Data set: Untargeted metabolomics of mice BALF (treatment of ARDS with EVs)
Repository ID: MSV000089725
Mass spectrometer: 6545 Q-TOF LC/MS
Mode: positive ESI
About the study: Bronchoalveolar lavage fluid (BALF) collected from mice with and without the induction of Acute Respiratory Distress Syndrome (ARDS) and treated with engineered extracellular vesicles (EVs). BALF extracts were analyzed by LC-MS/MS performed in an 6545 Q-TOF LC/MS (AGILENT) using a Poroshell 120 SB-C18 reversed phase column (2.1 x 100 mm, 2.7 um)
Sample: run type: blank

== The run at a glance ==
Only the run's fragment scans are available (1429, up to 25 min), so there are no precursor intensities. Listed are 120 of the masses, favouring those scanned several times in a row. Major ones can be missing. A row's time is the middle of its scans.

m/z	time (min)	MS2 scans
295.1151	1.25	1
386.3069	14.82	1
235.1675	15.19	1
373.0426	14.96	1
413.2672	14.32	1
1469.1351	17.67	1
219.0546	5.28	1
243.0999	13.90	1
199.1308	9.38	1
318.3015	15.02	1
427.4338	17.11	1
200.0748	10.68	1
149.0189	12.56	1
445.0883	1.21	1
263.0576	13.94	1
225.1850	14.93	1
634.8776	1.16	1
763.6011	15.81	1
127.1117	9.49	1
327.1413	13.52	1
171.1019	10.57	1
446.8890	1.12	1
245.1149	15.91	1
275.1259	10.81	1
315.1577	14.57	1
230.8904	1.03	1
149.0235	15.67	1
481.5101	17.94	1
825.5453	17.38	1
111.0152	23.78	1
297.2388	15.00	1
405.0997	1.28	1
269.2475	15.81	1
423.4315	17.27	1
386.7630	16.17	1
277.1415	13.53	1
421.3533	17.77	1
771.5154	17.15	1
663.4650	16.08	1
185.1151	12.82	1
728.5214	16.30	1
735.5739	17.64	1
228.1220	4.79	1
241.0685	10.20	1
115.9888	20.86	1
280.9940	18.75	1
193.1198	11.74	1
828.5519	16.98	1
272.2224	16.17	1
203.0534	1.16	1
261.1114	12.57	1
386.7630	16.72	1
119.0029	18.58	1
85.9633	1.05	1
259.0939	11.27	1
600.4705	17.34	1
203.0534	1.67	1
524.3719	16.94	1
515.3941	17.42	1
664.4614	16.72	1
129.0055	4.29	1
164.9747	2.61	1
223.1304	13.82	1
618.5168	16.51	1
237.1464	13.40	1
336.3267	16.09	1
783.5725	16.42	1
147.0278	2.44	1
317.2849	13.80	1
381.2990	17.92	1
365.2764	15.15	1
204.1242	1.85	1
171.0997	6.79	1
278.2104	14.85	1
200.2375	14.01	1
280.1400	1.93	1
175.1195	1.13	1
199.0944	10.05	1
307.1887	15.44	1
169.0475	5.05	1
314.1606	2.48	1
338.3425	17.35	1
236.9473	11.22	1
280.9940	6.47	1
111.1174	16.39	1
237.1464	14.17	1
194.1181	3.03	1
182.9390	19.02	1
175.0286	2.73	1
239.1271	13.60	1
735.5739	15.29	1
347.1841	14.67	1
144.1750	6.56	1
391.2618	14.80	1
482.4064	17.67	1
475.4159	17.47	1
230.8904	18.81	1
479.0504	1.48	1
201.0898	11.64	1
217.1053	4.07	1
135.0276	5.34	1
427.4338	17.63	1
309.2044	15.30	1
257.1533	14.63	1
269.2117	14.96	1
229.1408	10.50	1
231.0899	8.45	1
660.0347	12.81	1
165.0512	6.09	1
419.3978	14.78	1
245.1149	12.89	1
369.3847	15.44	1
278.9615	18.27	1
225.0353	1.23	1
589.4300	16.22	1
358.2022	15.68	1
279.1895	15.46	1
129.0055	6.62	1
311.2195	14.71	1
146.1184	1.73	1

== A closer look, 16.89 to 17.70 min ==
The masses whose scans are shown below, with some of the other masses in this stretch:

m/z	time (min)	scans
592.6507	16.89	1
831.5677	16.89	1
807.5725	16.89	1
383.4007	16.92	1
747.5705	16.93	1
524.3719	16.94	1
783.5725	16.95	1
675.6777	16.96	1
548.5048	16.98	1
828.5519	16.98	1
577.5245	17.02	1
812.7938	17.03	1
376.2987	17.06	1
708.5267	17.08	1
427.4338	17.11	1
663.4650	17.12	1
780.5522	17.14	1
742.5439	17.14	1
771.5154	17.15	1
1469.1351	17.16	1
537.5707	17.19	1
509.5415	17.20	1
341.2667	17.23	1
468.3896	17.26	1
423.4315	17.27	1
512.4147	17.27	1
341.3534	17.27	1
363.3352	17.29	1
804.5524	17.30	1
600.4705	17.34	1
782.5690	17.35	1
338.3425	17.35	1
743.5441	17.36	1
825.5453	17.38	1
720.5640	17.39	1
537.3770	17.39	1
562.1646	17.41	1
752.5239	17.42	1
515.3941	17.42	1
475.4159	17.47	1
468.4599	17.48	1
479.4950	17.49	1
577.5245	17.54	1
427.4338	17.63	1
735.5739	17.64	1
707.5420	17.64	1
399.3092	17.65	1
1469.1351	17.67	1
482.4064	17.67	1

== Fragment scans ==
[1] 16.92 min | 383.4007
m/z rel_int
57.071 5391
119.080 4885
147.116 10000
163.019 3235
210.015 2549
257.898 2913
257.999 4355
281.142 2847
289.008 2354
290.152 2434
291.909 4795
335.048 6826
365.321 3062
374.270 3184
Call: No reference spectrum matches. Formula: undetermined.

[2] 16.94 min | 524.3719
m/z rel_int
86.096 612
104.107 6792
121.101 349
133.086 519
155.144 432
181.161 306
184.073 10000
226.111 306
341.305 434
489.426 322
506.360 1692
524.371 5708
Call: Lipid: LPC 18:0 (C26H54NO7P, [M+H]+). Branching and the place of the chain on the backbone are not determined.
Peak assignments:
86.096: C5H12N+
104.107: C5H14NO+
155.144: C10H19O+
184.073: C5H15NO4P+
341.305: C21H41O3+ (C5H14NO4P lost)
506.360: C26H53NO6P+ (H2O lost)
524.371: precursor

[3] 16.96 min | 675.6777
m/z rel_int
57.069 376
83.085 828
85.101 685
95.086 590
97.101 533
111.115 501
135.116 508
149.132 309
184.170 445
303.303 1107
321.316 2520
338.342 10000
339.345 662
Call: Ion formula C44H87N2O2+; adduct and structure open.
Peak assignments:
83.085: C6H11+
85.101: C6H13+
95.086: C7H11+
97.101: C7H13+
184.170: C11H22NO+
321.316: C22H41O+
338.342: C22H44NO+

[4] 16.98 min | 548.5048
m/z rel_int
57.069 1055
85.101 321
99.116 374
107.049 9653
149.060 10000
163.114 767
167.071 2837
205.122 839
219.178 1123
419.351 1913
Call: Tentatively Irganox 1076, CCCCCCCCCCCCCCCCCCOC(=O)CCc1cc(C(C)(C)C)c(O)c(C(C)(C)C)c1 or a related isomer (C35H62O3, [M+NH4]+).
Peak assignments:
57.069: C4H9+
107.049: C7H7O+
149.060: C9H9O2+
167.071: C9H11O3+
205.122: C13H17O2+
419.351: C27H47O3+ (C8H19N lost)

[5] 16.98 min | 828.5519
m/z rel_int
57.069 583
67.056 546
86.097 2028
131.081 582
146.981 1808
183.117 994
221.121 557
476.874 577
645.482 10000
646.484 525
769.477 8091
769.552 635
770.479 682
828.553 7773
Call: Likely formula C46H80NO8P ([M+Na]+, ion C46H80NNaO8P+).
Peak assignments:
57.069: C4H9+
67.056: C5H7+
86.097: C5H12N+
183.117: C14H15+
769.477: C43H71NaO8P+ (C3H9N lost)
769.552: C45H79NaO6P+ (CHNO2 lost)
828.553: precursor

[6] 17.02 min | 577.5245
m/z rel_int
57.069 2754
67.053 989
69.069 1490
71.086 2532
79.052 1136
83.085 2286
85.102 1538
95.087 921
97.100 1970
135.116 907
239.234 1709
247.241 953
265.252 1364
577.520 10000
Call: Tentative composition C37H69O4+.
Peak assignments:
57.069: C4H9+
69.069: C5H9+
71.086: C5H11+
83.085: C6H11+
85.102: C6H13+
95.087: C7H11+
97.100: C7H13+
135.116: C10H15+
247.241: C18H31+
265.252: C18H33O+
577.520: precursor

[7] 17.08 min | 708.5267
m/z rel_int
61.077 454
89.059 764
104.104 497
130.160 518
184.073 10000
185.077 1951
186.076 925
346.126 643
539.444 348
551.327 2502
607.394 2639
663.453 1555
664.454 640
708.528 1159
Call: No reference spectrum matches. Formula: undetermined.

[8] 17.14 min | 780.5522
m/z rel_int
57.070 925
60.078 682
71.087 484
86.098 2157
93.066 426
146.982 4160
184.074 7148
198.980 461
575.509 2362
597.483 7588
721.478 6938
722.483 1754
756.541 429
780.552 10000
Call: Ion formula C42H80NNaO8P+; adduct and structure open.
Peak assignments:
57.070: C4H9+
71.087: C5H11+
146.982: C2H5NaO4P+
198.980: C7H4O5P+
721.478: C39H71NaO8P+ (C3H9N lost)
780.552: precursor

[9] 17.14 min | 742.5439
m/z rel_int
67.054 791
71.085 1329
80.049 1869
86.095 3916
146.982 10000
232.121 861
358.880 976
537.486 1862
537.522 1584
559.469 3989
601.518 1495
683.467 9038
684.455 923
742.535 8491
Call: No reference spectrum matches. Formula: undetermined. Precursor loses C3H9N to 683.467.

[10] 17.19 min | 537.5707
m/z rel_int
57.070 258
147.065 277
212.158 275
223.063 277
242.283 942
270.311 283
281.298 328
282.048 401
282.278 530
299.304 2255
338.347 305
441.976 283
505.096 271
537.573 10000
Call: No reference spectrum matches. Formula: undetermined.

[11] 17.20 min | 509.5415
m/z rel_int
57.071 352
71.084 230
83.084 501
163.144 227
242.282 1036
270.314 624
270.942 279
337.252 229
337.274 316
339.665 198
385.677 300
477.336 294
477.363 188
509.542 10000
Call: Tentative composition C33H69N2O+.

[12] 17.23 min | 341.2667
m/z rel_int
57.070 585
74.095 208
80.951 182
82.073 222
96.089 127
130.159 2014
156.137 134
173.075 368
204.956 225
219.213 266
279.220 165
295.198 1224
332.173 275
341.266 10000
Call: Ion formula C18H38NaO4+; adduct and structure open. Another ion of the same compound would help confirm this.

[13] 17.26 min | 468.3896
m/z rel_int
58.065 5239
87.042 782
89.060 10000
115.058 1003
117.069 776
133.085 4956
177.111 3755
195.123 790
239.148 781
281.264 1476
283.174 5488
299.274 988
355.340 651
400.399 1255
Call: Ion formula C24H54NO7+; adduct and structure open.
Peak assignments:
117.069: C9H9+
195.123: C8H19O5+
239.148: C10H23O6+
283.174: C12H27O7+ (C12H27N lost)

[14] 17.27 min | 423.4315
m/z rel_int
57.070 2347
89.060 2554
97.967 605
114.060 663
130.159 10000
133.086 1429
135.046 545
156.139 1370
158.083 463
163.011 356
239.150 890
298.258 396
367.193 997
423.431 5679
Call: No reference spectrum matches. Formula: undetermined.

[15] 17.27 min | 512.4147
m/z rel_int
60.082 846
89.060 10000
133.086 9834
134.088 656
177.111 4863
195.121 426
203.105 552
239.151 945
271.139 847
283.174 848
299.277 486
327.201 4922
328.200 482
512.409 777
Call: Likely formula C26H54O8 ([M+NH4]+, ion C26H58NO8+).
Peak assignments:
89.060: C4H9O2+
133.086: C6H13O3+
177.111: C8H17O4+
271.139: C10H23O8+
283.174: C12H27O7+
327.201: C14H31O8+ (C12H27N lost)

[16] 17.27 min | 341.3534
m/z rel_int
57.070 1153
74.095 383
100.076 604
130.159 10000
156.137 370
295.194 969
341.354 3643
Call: Likely formula C21H44N2O ([M+H]+, ion C21H45N2O+).
Ranked candidates for C21H44N2O [M+H]+:
1,1-dibutyl-3-dodecylurea, CCCCCCCCCCCCNC(=O)N(CCCC)CCCC: 0.48
not listed: 0.52
Peak assignments:
57.070: C4H9+
100.076: C5H10NO+
130.159: C8H20N+
341.354: precursor

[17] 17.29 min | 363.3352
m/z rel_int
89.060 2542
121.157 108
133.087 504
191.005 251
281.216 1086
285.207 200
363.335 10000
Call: Comes out with scan 16, and the two masses fit one molecule, C21H44N2O, as [M+H]+ there and [M+Na]+ here. That would make the ion C21H44N2NaO+.

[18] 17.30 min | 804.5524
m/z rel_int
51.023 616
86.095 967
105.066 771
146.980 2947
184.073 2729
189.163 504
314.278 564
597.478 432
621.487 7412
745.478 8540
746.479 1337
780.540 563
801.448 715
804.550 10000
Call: Ion formula C44H80NNaO8P+; adduct and structure open.
Peak assignments:
51.023: C4H3+
86.095: C5H12N+
745.478: C41H71NaO8P+ (C3H9N lost)

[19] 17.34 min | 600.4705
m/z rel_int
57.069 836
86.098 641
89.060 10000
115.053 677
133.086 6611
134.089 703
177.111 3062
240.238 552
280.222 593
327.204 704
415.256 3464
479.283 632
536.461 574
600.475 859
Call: Likely Polidocanol, CCCCCCCCCCCCOCCOCCOCCOCCOCCOCCOCCOCCOCCO or a close isomer (C30H62O10, [M+NH4]+). Class: Organooxygen compounds.
Peak assignments:
57.069: C4H9+
89.060: C4H9O2+
133.086: C6H13O3+
327.204: C14H31O8+
415.256: C18H39O10+ (C12H27N lost)
600.475: precursor

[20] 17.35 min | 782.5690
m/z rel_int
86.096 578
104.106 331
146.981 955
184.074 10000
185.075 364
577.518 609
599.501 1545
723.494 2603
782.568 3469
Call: Ion formula C42H82NNaO8P+; adduct and structure open.
Peak assignments:
86.096: C5H12N+
146.981: C2H5NaO4P+
723.494: C39H73NaO8P+ (C3H9N lost)
782.568: precursor

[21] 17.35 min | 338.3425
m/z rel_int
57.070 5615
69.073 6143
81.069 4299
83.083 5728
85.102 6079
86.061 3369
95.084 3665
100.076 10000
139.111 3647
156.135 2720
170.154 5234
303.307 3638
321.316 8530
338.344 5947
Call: A weak lead: FA 22:1 amide, C22H43NO, [M+H]+.
Peak assignments:
57.070: C4H9+
81.069: C6H9+
85.102: C6H13+
86.061: C4H8NO+
100.076: C5H10NO+
139.111: C9H15O+ (C13H29N lost)
170.154: C10H20NO+ (C12H24 lost)
303.307: C22H39+ (H2O + NH3 lost)
321.316: C22H41O+ (NH3 lost)
338.344: precursor

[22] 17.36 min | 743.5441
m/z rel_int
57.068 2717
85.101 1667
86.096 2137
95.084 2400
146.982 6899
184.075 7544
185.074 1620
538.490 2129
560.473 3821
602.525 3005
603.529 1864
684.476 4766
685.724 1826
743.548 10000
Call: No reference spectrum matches. Formula: undetermined. Precursor loses C2H8NO4P to 602.525.

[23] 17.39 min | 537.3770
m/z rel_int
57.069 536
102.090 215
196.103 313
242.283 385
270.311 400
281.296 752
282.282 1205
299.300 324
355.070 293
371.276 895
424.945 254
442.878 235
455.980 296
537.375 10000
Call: Ion formula C29H54NaO7+; adduct and structure open. Another ion of the same compound would help confirm this.

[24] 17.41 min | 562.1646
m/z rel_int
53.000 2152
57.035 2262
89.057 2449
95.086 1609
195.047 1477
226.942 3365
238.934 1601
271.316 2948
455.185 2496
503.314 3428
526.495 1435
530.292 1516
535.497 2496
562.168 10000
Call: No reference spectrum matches. Formula: undetermined.

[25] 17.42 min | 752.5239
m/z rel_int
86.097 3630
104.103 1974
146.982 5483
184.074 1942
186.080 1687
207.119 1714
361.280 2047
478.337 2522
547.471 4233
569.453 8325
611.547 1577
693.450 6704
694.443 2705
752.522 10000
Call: Likely formula C40H76NO8P ([M+Na]+, ion C40H76NNaO8P+). Class: Glycerophospholipids.
Peak assignments:
86.097: C5H12N+
146.982: C2H5NaO4P+
693.450: C37H67NaO8P+ (C3H9N lost)
694.443: C36H66NNaO8P+ (C4H10 lost)
752.522: precursor

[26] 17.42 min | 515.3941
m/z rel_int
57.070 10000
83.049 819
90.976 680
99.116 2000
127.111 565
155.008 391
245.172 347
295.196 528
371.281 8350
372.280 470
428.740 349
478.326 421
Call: Tentatively CCCCC(CC)C(=O)OCC(CO)(COC(=O)C(CC)CCCC)COC(=O)C(CC)CCCC or a related isomer (C29H54O7, [M+H]+).
Ranked candidates for C29H54O7 [M+H]+:
CCCCC(CC)C(=O)OCC(CO)(COC(=O)C(CC)CCCC)COC(=O)C(CC)CCCC: 0.28
CCCC(CCC)C(=O)OCC(CO)(COC(=O)C(CCC)CCC)COC(=O)C(CCC)CCC (in silico): 0.08
not listed: 0.64
Peak assignments:
57.070: C4H9+
83.049: C5H7O+
99.116: C7H15+
127.111: C8H15O+
371.281: C21H39O5+ (C8H16O2 lost)

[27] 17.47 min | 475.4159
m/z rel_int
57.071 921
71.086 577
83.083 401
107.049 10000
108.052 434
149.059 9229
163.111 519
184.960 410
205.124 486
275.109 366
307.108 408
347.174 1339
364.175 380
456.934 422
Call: Tentatively octadecyl 3-(3-tert-butyl-4-hydroxyphenyl)propanoate, CCCCCCCCCCCCCCCCCCOC(=O)CCc1ccc(O)c(C(C)(C)C)c1 or a related isomer (C31H54O3, [M+H]+).
Ranked candidates for C31H54O3 [M+H]+:
octadecyl 3-(3-tert-butyl-4-hydroxyphenyl)propanoate, CCCCCCCCCCCCCCCCCCOC(=O)CCc1ccc(O)c(C(C)(C)C)c1: 0.40
tetradecyl 3-(3,5-ditert-butyl-4-hydroxyphenyl)propanoate, CCCCCCCCCCCCCCOC(=O)CCc1cc(C(C)(C)C)c(O)c(C(C)(C)C)c1: 0.04
not listed: 0.56
Peak assignments:
57.071: C4H9+
71.086: C5H11+
107.049: C7H7O+
149.059: C9H9O2+
163.111: C11H15O+
205.124: C13H17O2+

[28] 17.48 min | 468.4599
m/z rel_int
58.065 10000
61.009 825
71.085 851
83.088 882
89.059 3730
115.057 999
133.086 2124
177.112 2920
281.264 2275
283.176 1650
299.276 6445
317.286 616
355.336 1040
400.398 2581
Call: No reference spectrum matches. Formula: undetermined. Precursor loses C5H8 to 400.398.

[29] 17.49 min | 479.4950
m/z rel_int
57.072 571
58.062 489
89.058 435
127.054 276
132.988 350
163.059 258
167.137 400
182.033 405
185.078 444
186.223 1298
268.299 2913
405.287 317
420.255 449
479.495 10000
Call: Tentative composition C31H63N2O+.
Peak assignments:
186.223: C12H28N+
268.299: C18H38N+
479.495: precursor

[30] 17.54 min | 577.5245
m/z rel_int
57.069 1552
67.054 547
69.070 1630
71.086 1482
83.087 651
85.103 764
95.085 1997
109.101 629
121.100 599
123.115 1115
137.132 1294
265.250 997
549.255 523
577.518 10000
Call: Tentative composition C37H69O4+.
Peak assignments:
57.069: C4H9+
67.054: C5H7+
69.070: C5H9+
71.086: C5H11+
83.087: C6H11+
85.103: C6H13+
95.085: C7H11+
109.101: C8H13+
137.132: C10H17+
577.518: precursor

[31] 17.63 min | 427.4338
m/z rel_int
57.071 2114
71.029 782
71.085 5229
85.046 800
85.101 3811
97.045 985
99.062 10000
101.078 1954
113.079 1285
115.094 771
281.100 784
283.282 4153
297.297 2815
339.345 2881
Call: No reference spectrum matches. Formula: undetermined.

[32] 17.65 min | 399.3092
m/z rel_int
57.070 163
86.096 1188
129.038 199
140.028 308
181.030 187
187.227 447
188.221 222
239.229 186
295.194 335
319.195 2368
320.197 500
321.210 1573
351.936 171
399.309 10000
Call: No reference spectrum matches. Formula: undetermined.

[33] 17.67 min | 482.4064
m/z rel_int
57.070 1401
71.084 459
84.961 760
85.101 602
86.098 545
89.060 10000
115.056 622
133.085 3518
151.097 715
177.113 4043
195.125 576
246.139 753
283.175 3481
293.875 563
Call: Likely formula C25H52O7 ([M+NH4]+, ion C25H56NO7+).
Ranked candidates for C25H52O7 [M+NH4]+:
CCCCCCCCCCCCCOCCOCCOCCOCCOCCOCCO: 0.12
CCCCCCCCCCCC(C)OCCOCCOCCOCCOCCOCCO (in silico): 0.06
CCCCCCCC(CCCCC)OCCOCCOCCOCCOCCOCCO: 0.04
not listed: 0.78
Peak assignments:
57.070: C4H9+
85.101: C6H13+
151.097: C6H15O4+
195.125: C8H19O5+
283.175: C12H27O7+ (C13H29N lost)

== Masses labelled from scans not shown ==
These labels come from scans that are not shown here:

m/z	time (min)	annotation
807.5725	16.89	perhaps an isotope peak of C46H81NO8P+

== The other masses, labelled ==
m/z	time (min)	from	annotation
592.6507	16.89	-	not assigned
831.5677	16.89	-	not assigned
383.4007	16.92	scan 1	not assigned
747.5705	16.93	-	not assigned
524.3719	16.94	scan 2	LPC 18:0, C26H54NO7P [M+H]+
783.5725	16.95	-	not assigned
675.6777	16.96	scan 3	C44H87N2O2+
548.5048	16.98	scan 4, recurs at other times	tentatively Irganox 1076 or an isomer, C35H62O3 [M+NH4]+, usually a lab contaminant (perhaps background, or a peak's tail)
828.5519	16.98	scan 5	probably C46H80NO8P [M+Na]+
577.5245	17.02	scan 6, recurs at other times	tentatively C37H69O4+ (perhaps background, or a peak's tail)
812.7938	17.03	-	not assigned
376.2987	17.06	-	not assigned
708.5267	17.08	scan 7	not assigned
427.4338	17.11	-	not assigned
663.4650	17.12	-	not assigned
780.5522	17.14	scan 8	C42H80NNaO8P+
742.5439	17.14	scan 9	not assigned
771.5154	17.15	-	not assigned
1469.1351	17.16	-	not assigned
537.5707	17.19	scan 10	not assigned
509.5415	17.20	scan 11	tentatively C33H69N2O+
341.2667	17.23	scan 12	probably C18H38NaO4+
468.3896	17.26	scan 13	C24H54NO7+
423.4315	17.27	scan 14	not assigned
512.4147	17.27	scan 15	probably C26H54O8 [M+NH4]+
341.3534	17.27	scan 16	probably C21H44N2O [M+H]+
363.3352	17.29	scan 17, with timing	probably [M+Na]+ of the molecule that gives 341.3534 (C21H44N2O)
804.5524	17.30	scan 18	C44H80NNaO8P+
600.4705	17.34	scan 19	likely Polidocanol or an isomer, C30H62O10 [M+NH4]+, usually a lab contaminant
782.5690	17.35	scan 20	C42H82NNaO8P+
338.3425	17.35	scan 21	tentatively FA 22:1 amide, C22H43NO [M+H]+, usually a lab contaminant
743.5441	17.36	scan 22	not assigned
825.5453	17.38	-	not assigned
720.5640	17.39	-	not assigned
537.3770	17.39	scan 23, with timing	probably [M+Na]+ of the molecule that gives 515.3941 (C29H54O7), usually a lab contaminant
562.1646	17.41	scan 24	not assigned
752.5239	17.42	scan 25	probably C40H76NO8P [M+Na]+
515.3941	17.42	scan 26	tentatively CCCCC(CC)C(=O)OCC(CO)(COC(=O)C(CC)CCCC)COC(=O)C(CC)CCCC or an isomer, C29H54O7 [M+H]+, usually a lab contaminant
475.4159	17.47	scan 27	tentatively octadecyl 3-(3-tert-butyl-4-hydroxyphenyl)propanoate or an isomer, C31H54O3 [M+H]+, usually a lab contaminant
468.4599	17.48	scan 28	not assigned
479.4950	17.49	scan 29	tentatively C31H63N2O+
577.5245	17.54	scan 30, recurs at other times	tentatively C37H69O4+ (perhaps background, or a peak's tail)
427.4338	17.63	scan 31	not assigned
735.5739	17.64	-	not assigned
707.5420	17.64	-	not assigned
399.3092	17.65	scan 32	not assigned
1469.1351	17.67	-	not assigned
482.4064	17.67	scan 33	probably C25H52O7 [M+NH4]+

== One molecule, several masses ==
- At 17.27 min, 2 masses probably come from one molecule, C21H44N2O: 341.3534 [M+H]+ and 363.3352 [M+Na]+.
- At 17.42 min, 2 masses probably come from one molecule, tentatively CCCCC(CC)C(=O)OCC(CO)(COC(=O)C(CC)CCCC)COC(=O)C(CC)CCCC or an isomer (C29H54O7), usually a lab contaminant: 515.3941 [M+H]+ and 537.3770 [M+Na]+.